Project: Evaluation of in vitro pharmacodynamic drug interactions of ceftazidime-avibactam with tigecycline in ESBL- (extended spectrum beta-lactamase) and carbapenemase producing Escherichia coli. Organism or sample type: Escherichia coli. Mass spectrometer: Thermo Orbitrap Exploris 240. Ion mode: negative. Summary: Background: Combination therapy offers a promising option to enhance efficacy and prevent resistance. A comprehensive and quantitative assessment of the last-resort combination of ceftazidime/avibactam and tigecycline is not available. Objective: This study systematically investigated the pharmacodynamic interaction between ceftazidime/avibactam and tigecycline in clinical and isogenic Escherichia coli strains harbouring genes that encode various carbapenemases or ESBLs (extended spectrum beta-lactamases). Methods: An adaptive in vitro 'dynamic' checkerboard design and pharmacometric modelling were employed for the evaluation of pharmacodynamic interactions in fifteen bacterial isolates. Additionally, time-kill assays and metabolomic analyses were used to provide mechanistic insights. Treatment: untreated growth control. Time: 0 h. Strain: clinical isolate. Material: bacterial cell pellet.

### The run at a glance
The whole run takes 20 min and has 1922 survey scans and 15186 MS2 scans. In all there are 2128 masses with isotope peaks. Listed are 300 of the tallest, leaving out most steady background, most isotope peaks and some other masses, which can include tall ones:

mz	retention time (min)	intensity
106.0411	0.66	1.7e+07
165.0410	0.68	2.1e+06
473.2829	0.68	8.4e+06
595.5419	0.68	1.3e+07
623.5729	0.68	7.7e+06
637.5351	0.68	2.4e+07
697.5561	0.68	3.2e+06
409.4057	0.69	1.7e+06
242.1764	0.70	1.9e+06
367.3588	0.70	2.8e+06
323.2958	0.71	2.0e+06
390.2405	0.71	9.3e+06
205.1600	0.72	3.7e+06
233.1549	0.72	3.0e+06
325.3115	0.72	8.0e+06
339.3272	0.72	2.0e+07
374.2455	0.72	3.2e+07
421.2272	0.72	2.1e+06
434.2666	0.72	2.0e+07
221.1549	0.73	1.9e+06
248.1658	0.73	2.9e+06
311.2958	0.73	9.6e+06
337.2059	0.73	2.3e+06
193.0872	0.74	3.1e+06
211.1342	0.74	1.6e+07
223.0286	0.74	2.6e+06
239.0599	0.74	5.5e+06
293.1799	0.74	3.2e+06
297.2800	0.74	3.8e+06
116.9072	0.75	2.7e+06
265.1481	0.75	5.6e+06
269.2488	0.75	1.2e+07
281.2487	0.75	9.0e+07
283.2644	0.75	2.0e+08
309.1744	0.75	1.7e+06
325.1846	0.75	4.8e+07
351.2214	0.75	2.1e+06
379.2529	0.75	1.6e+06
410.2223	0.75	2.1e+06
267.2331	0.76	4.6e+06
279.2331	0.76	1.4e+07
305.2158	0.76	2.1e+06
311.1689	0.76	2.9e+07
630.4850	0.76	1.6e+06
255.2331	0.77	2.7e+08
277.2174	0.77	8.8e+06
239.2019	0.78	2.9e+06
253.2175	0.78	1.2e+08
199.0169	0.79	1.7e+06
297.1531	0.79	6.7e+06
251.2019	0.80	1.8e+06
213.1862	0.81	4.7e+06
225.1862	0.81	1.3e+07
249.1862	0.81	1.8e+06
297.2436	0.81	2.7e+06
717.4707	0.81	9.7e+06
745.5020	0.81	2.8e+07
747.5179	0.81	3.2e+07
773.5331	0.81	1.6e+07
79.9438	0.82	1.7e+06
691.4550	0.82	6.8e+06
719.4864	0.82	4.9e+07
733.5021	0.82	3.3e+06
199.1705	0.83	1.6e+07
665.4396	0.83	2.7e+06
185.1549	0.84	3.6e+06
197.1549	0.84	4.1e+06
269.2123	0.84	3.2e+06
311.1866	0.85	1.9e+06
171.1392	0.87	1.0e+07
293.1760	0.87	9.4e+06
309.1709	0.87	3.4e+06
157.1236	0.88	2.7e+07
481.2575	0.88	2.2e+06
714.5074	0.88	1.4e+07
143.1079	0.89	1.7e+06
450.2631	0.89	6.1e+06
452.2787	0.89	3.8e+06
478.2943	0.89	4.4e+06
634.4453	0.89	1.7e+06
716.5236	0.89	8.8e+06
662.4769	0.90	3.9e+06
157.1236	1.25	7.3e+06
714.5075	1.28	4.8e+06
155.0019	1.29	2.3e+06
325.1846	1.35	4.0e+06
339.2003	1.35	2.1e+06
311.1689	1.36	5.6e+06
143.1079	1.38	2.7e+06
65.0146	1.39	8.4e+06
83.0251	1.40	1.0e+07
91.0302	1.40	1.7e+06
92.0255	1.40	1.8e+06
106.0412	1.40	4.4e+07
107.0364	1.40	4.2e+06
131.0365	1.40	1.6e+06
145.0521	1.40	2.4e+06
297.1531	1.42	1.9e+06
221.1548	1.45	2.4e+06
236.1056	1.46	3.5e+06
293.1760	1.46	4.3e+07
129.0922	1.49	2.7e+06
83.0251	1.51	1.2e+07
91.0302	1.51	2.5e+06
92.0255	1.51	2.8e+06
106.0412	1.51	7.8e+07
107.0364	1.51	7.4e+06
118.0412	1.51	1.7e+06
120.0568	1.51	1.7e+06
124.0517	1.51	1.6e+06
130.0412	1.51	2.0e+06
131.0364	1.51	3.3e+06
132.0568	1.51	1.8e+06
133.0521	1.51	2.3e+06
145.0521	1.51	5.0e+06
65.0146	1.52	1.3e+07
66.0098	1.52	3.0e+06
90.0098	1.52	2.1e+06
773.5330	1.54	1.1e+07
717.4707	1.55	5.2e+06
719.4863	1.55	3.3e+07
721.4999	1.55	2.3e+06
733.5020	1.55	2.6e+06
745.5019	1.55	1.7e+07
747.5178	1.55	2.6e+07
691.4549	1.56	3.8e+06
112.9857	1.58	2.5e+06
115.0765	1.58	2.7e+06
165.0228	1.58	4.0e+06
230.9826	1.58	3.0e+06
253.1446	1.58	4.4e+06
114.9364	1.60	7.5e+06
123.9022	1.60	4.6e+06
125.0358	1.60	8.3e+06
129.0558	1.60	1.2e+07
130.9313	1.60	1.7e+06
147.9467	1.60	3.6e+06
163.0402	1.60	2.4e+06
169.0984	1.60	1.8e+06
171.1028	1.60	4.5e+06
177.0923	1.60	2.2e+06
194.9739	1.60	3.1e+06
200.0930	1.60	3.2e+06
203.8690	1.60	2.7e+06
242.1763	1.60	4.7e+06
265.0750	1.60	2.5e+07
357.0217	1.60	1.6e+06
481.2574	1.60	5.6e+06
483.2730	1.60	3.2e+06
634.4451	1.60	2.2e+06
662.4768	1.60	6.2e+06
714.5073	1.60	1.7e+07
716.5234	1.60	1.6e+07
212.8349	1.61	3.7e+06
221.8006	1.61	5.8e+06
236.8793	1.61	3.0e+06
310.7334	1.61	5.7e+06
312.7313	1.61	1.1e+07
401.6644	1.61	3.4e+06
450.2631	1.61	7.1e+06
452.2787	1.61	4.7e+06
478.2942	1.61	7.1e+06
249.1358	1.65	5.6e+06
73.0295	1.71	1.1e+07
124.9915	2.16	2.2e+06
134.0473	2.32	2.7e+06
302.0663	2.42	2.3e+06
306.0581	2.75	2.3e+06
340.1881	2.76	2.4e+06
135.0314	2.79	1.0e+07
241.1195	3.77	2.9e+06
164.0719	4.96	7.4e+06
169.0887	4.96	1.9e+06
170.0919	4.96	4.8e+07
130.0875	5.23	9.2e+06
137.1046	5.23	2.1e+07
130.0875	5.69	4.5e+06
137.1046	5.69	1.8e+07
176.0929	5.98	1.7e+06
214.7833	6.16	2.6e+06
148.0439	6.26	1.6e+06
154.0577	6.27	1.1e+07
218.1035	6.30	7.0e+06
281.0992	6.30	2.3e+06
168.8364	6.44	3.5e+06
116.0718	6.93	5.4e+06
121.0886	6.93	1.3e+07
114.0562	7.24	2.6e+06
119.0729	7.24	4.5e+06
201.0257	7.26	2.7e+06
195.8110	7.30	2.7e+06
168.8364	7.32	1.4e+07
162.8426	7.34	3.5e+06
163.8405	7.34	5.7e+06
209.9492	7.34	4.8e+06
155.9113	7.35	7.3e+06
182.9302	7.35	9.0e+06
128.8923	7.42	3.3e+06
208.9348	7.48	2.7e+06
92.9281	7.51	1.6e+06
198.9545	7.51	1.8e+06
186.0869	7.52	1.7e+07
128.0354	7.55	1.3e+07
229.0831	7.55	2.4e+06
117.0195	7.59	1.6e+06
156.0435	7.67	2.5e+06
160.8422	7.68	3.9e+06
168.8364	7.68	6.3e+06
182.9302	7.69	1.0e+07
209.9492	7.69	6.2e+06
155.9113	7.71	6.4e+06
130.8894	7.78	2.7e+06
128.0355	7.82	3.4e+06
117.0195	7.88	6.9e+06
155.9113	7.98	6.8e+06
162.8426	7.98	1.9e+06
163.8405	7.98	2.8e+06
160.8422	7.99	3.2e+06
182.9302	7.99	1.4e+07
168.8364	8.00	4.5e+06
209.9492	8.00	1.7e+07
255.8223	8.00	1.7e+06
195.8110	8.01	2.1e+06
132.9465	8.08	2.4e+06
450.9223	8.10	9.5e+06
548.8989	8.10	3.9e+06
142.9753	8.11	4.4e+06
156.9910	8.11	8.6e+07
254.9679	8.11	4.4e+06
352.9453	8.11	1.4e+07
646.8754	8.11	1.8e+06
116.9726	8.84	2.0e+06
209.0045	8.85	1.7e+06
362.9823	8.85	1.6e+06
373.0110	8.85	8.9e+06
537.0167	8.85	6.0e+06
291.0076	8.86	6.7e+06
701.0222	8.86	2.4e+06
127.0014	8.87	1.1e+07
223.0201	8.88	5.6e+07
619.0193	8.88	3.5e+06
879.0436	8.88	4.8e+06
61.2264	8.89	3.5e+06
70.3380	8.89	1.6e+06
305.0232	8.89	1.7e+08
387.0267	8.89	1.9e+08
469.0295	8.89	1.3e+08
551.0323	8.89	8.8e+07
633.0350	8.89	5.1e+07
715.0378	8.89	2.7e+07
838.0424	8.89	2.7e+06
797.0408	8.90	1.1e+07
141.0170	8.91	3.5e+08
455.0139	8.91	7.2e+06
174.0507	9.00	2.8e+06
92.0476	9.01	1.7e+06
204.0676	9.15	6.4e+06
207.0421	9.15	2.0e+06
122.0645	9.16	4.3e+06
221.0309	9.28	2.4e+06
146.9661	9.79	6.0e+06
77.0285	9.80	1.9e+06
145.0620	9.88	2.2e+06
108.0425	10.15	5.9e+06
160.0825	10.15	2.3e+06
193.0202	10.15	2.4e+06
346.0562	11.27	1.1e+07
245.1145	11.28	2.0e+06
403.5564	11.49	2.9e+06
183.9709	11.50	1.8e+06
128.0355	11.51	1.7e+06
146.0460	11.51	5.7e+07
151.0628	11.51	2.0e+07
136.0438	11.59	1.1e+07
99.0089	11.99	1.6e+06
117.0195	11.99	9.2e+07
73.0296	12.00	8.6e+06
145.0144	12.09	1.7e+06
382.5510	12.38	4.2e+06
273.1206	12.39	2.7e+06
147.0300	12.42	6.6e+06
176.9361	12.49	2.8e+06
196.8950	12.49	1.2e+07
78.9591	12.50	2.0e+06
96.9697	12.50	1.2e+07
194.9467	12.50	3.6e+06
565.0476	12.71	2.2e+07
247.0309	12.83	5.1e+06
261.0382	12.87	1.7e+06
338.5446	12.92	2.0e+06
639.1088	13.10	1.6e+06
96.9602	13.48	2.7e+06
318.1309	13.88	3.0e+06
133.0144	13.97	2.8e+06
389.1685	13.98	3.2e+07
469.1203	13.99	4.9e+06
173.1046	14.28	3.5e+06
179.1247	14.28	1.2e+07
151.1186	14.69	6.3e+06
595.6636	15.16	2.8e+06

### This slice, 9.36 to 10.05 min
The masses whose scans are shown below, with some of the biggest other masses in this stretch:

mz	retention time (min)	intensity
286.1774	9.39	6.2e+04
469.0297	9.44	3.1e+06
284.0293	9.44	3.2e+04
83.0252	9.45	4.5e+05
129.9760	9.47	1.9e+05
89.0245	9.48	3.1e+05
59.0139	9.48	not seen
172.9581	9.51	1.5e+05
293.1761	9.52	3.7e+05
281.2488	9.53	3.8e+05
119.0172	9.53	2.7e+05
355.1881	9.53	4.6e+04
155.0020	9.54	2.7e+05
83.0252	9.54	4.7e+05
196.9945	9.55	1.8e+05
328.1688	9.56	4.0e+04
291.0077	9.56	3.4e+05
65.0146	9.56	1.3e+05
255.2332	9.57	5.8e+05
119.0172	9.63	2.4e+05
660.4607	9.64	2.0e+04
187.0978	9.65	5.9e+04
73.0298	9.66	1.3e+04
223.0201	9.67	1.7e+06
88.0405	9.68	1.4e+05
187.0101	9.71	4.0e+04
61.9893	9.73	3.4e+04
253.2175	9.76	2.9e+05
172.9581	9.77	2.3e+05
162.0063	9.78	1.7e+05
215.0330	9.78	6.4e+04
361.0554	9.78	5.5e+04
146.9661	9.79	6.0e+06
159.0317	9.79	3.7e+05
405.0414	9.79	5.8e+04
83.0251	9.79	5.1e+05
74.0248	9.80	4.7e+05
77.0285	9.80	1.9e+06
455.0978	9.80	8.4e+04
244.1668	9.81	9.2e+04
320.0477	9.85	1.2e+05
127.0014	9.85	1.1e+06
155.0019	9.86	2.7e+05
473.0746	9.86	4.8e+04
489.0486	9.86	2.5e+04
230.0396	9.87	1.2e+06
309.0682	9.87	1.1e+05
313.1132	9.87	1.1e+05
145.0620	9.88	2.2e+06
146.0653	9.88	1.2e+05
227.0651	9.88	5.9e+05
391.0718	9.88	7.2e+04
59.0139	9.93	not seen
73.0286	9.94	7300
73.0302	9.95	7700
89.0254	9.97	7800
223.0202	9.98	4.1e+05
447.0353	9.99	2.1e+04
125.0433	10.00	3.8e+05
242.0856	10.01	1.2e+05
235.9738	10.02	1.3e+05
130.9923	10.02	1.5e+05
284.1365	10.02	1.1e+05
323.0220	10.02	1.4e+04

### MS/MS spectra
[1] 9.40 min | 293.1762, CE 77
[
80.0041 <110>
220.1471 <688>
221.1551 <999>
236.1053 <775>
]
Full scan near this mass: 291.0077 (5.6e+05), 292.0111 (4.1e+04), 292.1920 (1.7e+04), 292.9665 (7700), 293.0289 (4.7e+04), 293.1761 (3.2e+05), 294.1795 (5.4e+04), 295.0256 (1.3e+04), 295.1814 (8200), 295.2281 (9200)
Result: Likely formula C17H26O4 ([M-H]-, ion C17H25O4-). (p = 0.97).
Peaks:
- 236.1053 C13H16O4-•
- 221.1551 C14H21O2- (C3H4O2 lost)
- 220.1471 C14H20O2-•
Possible structures for C17H26O4 [M-H]- (probability):
- CC(C)(C)C1=CC(O)(CCC(=O)O)C=C(C(C)(C)C)C1=O, p=0.36
- CCOC(=O)C1=CC(O)(C(C)(C)C)C(=O)C(C(C)(C)C)=C1, p=0.04
- (3,5-ditert-butyl-4-hydroxyphenyl) 3-hydroxypropanoate, CC(C)(C)c1cc(OC(=O)CCO)cc(C(C)(C)C)c1O, p=0.04
- something else, p=0.56

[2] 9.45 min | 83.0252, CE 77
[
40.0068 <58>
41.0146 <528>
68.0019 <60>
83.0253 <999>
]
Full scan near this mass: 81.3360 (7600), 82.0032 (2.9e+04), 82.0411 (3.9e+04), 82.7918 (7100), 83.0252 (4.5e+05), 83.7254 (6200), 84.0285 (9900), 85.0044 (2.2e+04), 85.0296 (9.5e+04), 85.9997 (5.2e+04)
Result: Likely formula C3H4N2O ([M-H]-, ion C3H3N2O-). (p = 0.99).
Peaks:
- 83.0253 C3H3N2O- precursor
- 68.0019 C2N2O-•
Possible structures for C3H4N2O [M-H]- (probability):
- N-cyanoacetamide, CC(=O)NC#N, p=0.43
- something else, p=0.57

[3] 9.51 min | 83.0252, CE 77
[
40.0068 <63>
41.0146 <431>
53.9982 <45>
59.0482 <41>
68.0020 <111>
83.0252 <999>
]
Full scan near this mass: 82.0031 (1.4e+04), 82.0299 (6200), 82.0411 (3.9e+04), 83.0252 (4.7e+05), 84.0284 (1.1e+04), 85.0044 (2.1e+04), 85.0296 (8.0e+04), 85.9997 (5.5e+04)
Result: Likely formula C3H4N2O ([M-H]-, ion C3H3N2O-). (p = 0.98).
Peaks:
- 83.0252 C3H3N2O- precursor
- 68.0020 C2N2O-•
- 53.9982 C2NO- (CH3N lost)
Possible structures for C3H4N2O [M-H]- (probability):
- N-cyanoacetamide, CC(=O)NC#N, p=0.43
- something else, p=0.57

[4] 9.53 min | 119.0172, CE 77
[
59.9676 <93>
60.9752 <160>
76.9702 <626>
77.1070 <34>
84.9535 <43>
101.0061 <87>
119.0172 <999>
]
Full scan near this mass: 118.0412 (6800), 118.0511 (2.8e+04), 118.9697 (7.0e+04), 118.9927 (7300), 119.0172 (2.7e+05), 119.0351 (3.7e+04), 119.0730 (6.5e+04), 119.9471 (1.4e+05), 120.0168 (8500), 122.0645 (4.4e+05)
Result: Ion formula probably C4H7O2S-. (p = 0.51). Class: Sulfonyls.
Peaks:
- 119.0172 C4H7O2S- precursor
- 101.0061 C4H5OS- (H2O lost)
- 76.9702 CHO2S- (C3H6 lost)
- 60.9752 CHOS- (C3H6O lost)

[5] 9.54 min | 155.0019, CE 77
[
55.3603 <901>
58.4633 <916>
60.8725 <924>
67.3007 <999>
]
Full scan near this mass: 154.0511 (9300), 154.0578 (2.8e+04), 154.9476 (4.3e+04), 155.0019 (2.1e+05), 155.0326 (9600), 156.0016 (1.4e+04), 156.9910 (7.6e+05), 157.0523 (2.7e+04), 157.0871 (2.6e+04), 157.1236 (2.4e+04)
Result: Ion formula probably C3H7O5S-. This scan alone may not settle the call. Much of the strong signal is not assigned to this ion.

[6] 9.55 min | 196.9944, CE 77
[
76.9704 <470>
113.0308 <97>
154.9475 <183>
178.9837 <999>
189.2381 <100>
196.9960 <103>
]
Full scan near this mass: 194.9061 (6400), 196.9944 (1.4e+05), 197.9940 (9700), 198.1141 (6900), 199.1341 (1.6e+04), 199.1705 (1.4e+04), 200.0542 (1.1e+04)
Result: Likely inorganic or metal-containing ion. This scan alone may not settle the call. (p = 0.78)

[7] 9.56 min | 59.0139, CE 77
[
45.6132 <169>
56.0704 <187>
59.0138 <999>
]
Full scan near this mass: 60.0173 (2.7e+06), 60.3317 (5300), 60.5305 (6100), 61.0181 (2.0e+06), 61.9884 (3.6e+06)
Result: Ion formula C2H3O2-; adduct and structure open. This scan alone may not settle the call.

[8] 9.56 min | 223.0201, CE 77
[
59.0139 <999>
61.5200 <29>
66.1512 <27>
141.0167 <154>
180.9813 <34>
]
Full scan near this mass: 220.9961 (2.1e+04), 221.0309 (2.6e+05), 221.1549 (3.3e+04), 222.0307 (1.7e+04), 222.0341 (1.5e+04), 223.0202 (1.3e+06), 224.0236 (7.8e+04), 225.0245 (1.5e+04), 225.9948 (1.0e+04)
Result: Likely salt cluster ion: C6H9O6Na2-. (p = 0.97)

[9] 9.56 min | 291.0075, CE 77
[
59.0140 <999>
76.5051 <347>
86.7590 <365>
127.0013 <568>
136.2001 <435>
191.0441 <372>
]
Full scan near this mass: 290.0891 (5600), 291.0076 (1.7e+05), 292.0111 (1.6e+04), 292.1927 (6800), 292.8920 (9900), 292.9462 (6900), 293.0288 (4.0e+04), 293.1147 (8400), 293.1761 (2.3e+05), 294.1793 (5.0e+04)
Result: Ion formula C7H14Cl2N2O4P-; adduct and structure open. This scan alone may not settle the call. Much of the strong signal is not assigned to this ion.

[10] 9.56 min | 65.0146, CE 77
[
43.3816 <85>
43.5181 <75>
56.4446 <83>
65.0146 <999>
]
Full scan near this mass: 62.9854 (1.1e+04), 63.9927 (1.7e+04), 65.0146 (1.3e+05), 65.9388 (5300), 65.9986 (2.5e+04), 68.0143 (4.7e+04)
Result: Ion formula probably C3HN2-. This scan alone may not settle the call.

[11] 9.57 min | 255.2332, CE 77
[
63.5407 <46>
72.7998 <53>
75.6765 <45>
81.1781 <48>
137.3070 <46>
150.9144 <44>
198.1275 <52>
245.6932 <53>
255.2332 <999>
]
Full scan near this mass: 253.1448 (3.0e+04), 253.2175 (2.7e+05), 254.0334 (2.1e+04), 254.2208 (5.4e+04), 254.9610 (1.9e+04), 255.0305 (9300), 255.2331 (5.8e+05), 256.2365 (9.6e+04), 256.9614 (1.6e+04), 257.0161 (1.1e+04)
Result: Ion formula C16H31O2-; adduct and structure open. This scan alone may not settle the call.

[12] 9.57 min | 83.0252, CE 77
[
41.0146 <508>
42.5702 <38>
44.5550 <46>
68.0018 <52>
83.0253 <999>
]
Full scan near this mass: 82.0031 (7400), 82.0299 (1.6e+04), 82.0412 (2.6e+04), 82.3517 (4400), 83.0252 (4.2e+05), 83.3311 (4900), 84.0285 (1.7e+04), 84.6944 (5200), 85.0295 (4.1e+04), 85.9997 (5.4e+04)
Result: Likely formula C3H4N2O ([M-H]-, ion C3H3N2O-). (p = 0.98).
Peaks:
- 83.0253 C3H3N2O- precursor
- 68.0018 C2N2O-•
Possible structures for C3H4N2O [M-H]- (probability):
- N-cyanoacetamide, CC(=O)NC#N, p=0.43
- something else, p=0.57

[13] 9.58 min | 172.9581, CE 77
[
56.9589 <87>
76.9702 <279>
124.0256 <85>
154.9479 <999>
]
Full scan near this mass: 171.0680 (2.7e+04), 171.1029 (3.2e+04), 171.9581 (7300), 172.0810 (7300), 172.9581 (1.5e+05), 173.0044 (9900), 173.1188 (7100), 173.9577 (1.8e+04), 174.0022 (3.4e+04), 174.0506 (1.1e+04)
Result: Likely inorganic or metal-containing ion. (p = 0.65)

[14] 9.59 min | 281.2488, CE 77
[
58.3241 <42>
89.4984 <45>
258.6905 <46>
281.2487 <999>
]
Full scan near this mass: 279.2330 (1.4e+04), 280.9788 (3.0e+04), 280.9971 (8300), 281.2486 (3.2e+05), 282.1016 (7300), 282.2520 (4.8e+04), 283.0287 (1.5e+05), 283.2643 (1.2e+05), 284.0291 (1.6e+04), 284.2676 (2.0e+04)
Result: Ion formula C18H33O2-; adduct and structure open. This scan alone may not settle the call.

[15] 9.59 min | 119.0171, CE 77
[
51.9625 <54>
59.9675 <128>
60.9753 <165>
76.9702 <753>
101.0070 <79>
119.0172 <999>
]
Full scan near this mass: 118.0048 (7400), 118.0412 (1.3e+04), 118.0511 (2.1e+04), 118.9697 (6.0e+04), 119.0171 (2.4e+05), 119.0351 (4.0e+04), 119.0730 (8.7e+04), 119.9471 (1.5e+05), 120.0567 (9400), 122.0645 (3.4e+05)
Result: Ion formula probably C4H7O2S-. (p = 0.51). Class: Sulfonyls.
Peaks:
- 119.0172 C4H7O2S- precursor
- 101.0070 C4H5OS- (H2O lost)
- 76.9702 CHO2S- (C3H6 lost)
- 60.9753 CHOS- (C3H6O lost)

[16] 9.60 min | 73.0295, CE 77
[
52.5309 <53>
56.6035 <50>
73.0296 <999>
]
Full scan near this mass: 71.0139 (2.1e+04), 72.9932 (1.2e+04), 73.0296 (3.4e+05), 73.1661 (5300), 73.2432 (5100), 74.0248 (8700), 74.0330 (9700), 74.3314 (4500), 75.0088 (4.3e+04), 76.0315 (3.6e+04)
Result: Ion formula C3H5O2-; adduct and structure open. This scan alone may not settle the call.

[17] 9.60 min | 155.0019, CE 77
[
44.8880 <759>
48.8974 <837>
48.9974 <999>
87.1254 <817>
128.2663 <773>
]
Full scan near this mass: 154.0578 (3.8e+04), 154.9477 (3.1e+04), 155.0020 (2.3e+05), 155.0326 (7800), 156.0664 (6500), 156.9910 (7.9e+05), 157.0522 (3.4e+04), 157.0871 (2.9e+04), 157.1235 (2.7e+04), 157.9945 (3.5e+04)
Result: Ion formula probably C3H7O5S-. This scan alone may not settle the call. Much of the strong signal is not assigned to this ion.

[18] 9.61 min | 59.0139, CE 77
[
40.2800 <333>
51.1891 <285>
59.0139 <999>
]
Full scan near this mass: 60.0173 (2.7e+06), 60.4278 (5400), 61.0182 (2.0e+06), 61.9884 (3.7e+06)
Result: Ion formula C2H3O2-; adduct and structure open. This scan alone may not settle the call.

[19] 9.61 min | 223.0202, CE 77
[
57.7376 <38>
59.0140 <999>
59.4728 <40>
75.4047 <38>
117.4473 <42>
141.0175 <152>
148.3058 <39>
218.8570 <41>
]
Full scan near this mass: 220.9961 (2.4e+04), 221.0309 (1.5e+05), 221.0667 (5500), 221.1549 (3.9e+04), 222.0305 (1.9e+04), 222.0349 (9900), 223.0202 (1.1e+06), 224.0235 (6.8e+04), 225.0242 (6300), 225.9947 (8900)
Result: Likely salt cluster ion: C6H9O6Na2-. This scan alone may not settle the call. (p = 0.95)

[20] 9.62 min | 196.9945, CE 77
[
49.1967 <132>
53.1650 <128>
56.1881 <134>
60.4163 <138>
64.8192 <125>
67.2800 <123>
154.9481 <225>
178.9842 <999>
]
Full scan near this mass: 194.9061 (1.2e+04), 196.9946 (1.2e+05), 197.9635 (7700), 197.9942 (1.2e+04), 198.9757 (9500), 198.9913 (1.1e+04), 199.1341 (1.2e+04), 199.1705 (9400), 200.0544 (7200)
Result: Likely inorganic or metal-containing ion. This scan alone may not settle the call. (p = 0.78)

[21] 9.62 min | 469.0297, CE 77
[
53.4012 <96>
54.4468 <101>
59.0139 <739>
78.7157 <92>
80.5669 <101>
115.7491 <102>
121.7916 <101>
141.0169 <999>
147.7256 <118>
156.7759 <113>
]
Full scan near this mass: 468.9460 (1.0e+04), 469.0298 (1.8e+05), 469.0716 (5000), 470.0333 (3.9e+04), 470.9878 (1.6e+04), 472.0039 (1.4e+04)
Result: Likely salt cluster ion: C12H18O12Na5-. (p = 0.92)

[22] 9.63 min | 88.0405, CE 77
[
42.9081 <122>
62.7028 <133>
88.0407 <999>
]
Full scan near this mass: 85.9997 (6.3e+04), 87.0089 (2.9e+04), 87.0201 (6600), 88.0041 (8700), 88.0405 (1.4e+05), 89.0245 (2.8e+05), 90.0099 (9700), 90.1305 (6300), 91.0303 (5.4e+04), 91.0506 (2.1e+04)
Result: Ion formula C3H6NO2-; adduct and structure open. This scan alone may not settle the call.

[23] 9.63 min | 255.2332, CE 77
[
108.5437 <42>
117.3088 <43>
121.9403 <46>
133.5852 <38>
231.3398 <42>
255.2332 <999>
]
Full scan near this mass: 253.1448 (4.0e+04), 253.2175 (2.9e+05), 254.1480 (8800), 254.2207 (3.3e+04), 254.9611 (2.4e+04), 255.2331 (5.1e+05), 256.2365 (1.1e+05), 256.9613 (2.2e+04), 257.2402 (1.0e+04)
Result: Ion formula probably C16H31O2-. This scan alone may not settle the call.

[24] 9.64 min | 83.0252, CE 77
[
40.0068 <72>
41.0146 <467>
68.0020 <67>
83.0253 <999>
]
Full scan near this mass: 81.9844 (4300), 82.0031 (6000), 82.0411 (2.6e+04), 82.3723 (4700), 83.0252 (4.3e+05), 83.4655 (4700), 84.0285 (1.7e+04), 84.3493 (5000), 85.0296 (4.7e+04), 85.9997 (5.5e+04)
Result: Likely formula C3H4N2O ([M-H]-, ion C3H3N2O-). (p = 0.99).
Peaks:
- 83.0253 C3H3N2O- precursor
- 68.0020 C2N2O-•
Possible structures for C3H4N2O [M-H]- (probability):
- N-cyanoacetamide, CC(=O)NC#N, p=0.43
- something else, p=0.57

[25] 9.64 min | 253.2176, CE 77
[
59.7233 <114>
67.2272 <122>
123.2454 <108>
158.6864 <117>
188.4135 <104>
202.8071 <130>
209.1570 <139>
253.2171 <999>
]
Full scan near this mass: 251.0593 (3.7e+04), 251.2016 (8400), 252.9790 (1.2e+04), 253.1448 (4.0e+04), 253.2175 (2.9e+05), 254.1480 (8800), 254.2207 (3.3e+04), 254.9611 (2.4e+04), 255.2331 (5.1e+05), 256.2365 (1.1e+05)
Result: Ion formula C16H29O2-; adduct and structure open. This scan alone may not settle the call.

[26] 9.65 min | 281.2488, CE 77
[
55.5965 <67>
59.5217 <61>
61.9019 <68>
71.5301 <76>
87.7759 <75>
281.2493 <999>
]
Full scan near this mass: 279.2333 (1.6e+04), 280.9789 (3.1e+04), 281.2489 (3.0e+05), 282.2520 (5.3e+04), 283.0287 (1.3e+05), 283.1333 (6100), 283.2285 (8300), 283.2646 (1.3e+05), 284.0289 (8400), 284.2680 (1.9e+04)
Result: Ion formula C18H33O2-; adduct and structure open. This scan alone may not settle the call.

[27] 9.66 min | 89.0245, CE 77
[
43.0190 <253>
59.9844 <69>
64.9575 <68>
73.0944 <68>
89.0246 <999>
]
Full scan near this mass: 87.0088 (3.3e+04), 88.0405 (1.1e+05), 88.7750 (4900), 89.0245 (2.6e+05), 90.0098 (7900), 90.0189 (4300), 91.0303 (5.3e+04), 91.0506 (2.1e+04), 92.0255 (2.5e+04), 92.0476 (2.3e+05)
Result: Ion formula C3H5O3-; adduct and structure open. (p = 1.00).
Peaks:
- 89.0246 C3H5O3- precursor
- 43.0190 C2H3O- (CH2O2 lost)

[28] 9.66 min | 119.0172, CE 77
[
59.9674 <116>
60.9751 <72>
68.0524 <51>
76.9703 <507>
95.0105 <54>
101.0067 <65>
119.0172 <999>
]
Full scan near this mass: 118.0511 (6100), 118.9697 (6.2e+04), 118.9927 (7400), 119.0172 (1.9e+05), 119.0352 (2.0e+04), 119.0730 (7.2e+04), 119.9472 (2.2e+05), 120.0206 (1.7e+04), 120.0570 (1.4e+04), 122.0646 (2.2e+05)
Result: Ion formula probably C4H7O2S-. (p = 0.51). Class: Sulfonyls.
Peaks:
- 119.0172 C4H7O2S- precursor
- 101.0067 C4H5OS- (H2O lost)
- 76.9703 CHO2S- (C3H6 lost)
- 60.9751 CHOS- (C3H6O lost)

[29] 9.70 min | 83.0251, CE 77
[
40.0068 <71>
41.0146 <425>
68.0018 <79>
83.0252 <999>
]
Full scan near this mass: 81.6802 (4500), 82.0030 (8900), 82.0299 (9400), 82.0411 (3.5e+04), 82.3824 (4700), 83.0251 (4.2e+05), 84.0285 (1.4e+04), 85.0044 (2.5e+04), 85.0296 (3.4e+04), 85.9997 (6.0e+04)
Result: Likely formula C3H4N2O ([M-H]-, ion C3H3N2O-). (p = 0.99).
Peaks:
- 83.0252 C3H3N2O- precursor
- 68.0018 C2N2O-•
Possible structures for C3H4N2O [M-H]- (probability):
- N-cyanoacetamide, CC(=O)NC#N, p=0.43
- something else, p=0.57

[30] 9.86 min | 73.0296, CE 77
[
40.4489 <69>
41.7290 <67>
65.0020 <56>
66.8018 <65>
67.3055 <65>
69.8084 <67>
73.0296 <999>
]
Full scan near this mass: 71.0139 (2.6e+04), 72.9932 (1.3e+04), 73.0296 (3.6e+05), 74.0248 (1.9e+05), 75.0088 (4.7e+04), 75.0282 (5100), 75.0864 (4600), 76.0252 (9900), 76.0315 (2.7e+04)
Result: Ion formula C3H5O2-; adduct and structure open. This scan alone may not settle the call.

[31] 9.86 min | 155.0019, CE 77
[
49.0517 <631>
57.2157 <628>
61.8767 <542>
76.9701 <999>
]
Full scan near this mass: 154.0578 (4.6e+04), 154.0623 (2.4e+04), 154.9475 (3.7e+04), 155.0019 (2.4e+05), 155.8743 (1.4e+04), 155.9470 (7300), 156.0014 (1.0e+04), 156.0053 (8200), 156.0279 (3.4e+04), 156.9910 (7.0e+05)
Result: Ion formula probably C3H7O5S-. This scan alone may not settle the call.

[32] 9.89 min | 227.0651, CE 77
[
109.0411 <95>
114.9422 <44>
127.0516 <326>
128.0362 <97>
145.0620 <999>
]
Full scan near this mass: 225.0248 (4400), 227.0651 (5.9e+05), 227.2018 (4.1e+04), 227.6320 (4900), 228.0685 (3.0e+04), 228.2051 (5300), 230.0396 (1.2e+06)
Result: No annotation.

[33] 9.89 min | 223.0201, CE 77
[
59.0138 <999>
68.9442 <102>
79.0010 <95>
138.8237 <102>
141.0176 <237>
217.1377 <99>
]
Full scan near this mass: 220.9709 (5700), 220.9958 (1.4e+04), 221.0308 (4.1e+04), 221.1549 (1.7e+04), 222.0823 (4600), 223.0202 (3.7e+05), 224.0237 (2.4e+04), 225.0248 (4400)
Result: Likely salt cluster ion: C6H9O6Na2-. (p = 0.97)

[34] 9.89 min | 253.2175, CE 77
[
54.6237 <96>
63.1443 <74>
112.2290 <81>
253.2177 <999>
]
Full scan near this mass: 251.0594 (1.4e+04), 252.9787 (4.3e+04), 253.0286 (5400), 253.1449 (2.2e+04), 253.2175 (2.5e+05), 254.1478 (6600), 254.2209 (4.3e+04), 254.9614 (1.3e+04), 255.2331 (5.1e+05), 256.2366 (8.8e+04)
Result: Ion formula C16H29O2-; adduct and structure open. This scan alone may not settle the call.

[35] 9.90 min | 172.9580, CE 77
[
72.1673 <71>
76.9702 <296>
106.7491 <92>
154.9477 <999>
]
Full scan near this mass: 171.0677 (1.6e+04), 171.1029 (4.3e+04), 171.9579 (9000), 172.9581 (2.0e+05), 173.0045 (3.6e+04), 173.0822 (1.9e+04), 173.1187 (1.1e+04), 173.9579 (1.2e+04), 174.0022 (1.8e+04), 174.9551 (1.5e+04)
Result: Ion formula C2H5O5S2-; adduct and structure open. This scan alone may not settle the call. (p = 0.93).
Peaks:
- 154.9477 C2H3O4S2- (H2O lost)
- 76.9702 CHO2S- (CH4O3S lost)

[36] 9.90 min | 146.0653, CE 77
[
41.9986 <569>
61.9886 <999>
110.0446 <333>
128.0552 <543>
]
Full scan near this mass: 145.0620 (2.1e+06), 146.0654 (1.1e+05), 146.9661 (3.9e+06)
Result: Ion formula C5H9N2O3-; adduct and structure open. (p = 0.98) Class: Carboxylic acids and derivatives. What was isolated is the M+1 isotope of that ion.

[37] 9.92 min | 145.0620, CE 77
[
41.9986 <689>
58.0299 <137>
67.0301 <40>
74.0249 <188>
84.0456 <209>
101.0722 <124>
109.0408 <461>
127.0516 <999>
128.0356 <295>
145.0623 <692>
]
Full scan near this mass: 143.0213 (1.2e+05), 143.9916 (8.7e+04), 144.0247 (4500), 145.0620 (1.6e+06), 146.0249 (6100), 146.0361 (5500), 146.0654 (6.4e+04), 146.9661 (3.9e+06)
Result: [M-H]- of Glutamine (C5H10N2O3); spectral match. N=C(O)CCC(N)C(=O)O The isomer Ala-gly (CC(N)C(O)=NCC(=O)O) fits about as well. Compound class: Carboxylic acids and derivatives.
Peaks:
- 145.0623 C5H9N2O3- precursor
- 128.0356 C5H6NO3- (NH3 lost)
- 127.0516 C5H7N2O2- (H2O lost)
- 109.0408 C5H5N2O- (2 H2O lost)
- 101.0722 C4H9N2O- (CO2 lost)
- 84.0456 C4H6NO- (CH3NO2 lost)
- 74.0249 C2H4NO2- (C3H5NO lost)
- 67.0301 C3H3N2- (C2H6O3 lost)
- 58.0299 C2H4NO- (C3H5NO2 lost)
- 41.9986 CNO- (C4H9NO2 lost)

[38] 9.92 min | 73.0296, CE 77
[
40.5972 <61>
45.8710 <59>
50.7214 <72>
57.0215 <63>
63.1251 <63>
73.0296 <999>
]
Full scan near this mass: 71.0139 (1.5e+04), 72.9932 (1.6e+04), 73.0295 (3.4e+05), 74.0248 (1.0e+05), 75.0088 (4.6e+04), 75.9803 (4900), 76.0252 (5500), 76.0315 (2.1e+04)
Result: Ion formula probably C3H5O2-. This scan alone may not settle the call.

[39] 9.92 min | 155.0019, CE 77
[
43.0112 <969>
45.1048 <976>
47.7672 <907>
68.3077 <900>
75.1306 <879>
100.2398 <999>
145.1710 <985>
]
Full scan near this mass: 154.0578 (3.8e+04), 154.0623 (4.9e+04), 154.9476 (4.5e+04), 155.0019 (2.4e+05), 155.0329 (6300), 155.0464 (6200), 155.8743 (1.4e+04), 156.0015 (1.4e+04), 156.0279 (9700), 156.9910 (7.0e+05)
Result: Ion formula probably C3H7O5S-. This scan alone may not settle the call. Much of the strong signal is not assigned to this ion.

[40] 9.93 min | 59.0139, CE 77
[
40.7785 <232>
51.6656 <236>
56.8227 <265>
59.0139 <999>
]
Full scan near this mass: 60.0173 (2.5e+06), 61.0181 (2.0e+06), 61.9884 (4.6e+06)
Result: Ion formula C2H3O2-; adduct and structure open. This scan alone may not settle the call.

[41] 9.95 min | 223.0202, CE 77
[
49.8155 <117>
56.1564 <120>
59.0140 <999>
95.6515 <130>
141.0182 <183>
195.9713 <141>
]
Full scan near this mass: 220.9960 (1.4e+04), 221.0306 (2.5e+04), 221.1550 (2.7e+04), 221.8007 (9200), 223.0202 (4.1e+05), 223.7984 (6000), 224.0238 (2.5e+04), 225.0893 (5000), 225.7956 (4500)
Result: Likely salt cluster ion: C6H9O6Na2-. This scan alone may not settle the call. (p = 0.95)

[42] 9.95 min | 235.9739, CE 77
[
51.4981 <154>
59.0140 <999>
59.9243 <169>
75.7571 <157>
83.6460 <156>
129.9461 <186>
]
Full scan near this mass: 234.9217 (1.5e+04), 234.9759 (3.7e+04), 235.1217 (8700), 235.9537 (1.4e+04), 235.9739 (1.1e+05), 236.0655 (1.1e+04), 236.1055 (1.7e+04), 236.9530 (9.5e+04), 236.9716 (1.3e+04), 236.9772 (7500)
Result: Likely inorganic or metal-containing ion. This scan alone may not settle the call. (p = 0.78)

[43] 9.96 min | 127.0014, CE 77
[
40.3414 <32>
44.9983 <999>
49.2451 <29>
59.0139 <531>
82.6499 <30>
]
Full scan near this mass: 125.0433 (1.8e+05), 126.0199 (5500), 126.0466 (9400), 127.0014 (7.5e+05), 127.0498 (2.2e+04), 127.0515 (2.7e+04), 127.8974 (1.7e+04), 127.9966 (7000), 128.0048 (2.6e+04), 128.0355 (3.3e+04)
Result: Likely salt cluster ion: C3H4O4Na-. (p = 0.97)

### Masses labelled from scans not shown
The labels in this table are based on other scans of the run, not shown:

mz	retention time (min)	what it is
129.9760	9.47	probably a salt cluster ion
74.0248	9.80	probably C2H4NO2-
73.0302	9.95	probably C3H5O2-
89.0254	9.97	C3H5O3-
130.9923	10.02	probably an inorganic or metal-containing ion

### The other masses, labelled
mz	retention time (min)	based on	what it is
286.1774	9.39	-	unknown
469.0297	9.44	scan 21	probably a salt cluster ion
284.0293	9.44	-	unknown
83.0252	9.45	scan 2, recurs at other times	probably C3H4N2O [M-H]- (perhaps background, or a peak's tail)
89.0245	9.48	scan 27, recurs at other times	C3H5O3- (perhaps background, or a peak's tail)
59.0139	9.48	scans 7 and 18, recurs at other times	probably C2H3O2- (not in the survey scan, so doubtful) (perhaps background, or a peak's tail)
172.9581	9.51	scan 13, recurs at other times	probably an inorganic or metal-containing ion (perhaps background, or a peak's tail)
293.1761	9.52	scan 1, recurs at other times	probably C17H26O4 [M-H]- (perhaps background, or a peak's tail)
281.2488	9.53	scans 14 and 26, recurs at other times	probably C18H33O2- (perhaps background, or a peak's tail)
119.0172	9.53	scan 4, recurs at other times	tentatively C4H7O2S- (perhaps background, or a peak's tail)
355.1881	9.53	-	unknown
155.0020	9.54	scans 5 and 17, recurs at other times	tentatively C3H7O5S- (the spectrum may be mixed) (perhaps background, or a peak's tail)
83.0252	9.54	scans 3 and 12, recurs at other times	probably C3H4N2O [M-H]- (perhaps background, or a peak's tail)
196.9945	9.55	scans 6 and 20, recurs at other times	probably an inorganic or metal-containing ion (perhaps background, or a peak's tail)
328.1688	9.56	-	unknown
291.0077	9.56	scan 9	probably C7H14Cl2N2O4P- (the spectrum may be mixed)
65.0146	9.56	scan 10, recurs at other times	tentatively C3HN2- (perhaps background, or a peak's tail)
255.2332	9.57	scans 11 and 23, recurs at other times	probably C16H31O2- (perhaps background, or a peak's tail)
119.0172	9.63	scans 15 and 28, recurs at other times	tentatively C4H7O2S- (perhaps background, or a peak's tail)
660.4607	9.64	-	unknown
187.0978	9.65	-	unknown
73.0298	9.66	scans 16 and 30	probably C3H5O2-
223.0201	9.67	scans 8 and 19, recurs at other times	probably a salt cluster ion (perhaps background, or a peak's tail)
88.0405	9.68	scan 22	probably C3H6NO2-
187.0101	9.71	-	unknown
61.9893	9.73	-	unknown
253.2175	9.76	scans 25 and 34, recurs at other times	probably C16H29O2- (perhaps background, or a peak's tail)
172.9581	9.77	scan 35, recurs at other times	probably C2H5O5S2- (perhaps background, or a peak's tail)
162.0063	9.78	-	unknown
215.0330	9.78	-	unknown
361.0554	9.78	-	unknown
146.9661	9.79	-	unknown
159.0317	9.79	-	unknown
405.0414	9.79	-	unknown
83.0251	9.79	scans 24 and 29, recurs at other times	probably C3H4N2O [M-H]- (perhaps background, or a peak's tail)
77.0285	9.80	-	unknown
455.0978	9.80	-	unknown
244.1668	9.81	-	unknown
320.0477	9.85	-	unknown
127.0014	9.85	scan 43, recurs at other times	probably a salt cluster ion (perhaps background, or a peak's tail)
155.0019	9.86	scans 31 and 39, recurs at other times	tentatively C3H7O5S- (perhaps background, or a peak's tail)
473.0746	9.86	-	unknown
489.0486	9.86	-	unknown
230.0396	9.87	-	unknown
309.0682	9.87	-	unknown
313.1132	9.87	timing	probably [2M+Na-2H]- of the molecule that gives 145.0620 (putatively Glutamine or an isomer)
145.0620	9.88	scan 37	putatively Glutamine or an isomer, C5H10N2O3 [M-H]-
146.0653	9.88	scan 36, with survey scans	probably an isotope peak of 145.0620
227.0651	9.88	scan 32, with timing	probably [M-H+CH3COONa]- of the molecule that gives 145.0620 (putatively Glutamine or an isomer)
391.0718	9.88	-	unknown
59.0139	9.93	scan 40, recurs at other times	probably C2H3O2- (not in the survey scan, so doubtful) (perhaps background, or a peak's tail)
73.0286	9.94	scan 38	tentatively C3H5O2-
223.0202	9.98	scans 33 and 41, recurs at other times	probably a salt cluster ion (perhaps background, or a peak's tail)
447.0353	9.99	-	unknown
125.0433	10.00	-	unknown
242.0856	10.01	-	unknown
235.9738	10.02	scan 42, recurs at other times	probably an inorganic or metal-containing ion (perhaps background, or a peak's tail)
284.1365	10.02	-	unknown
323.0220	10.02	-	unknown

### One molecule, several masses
- At 9.88 min, 3 masses probably come from one molecule, putatively Glutamine or an isomer (C5H10N2O3): 145.0620 [M-H]-, 227.0651 [M-H+CH3COONa]- and 313.1132 [2M+Na-2H]-.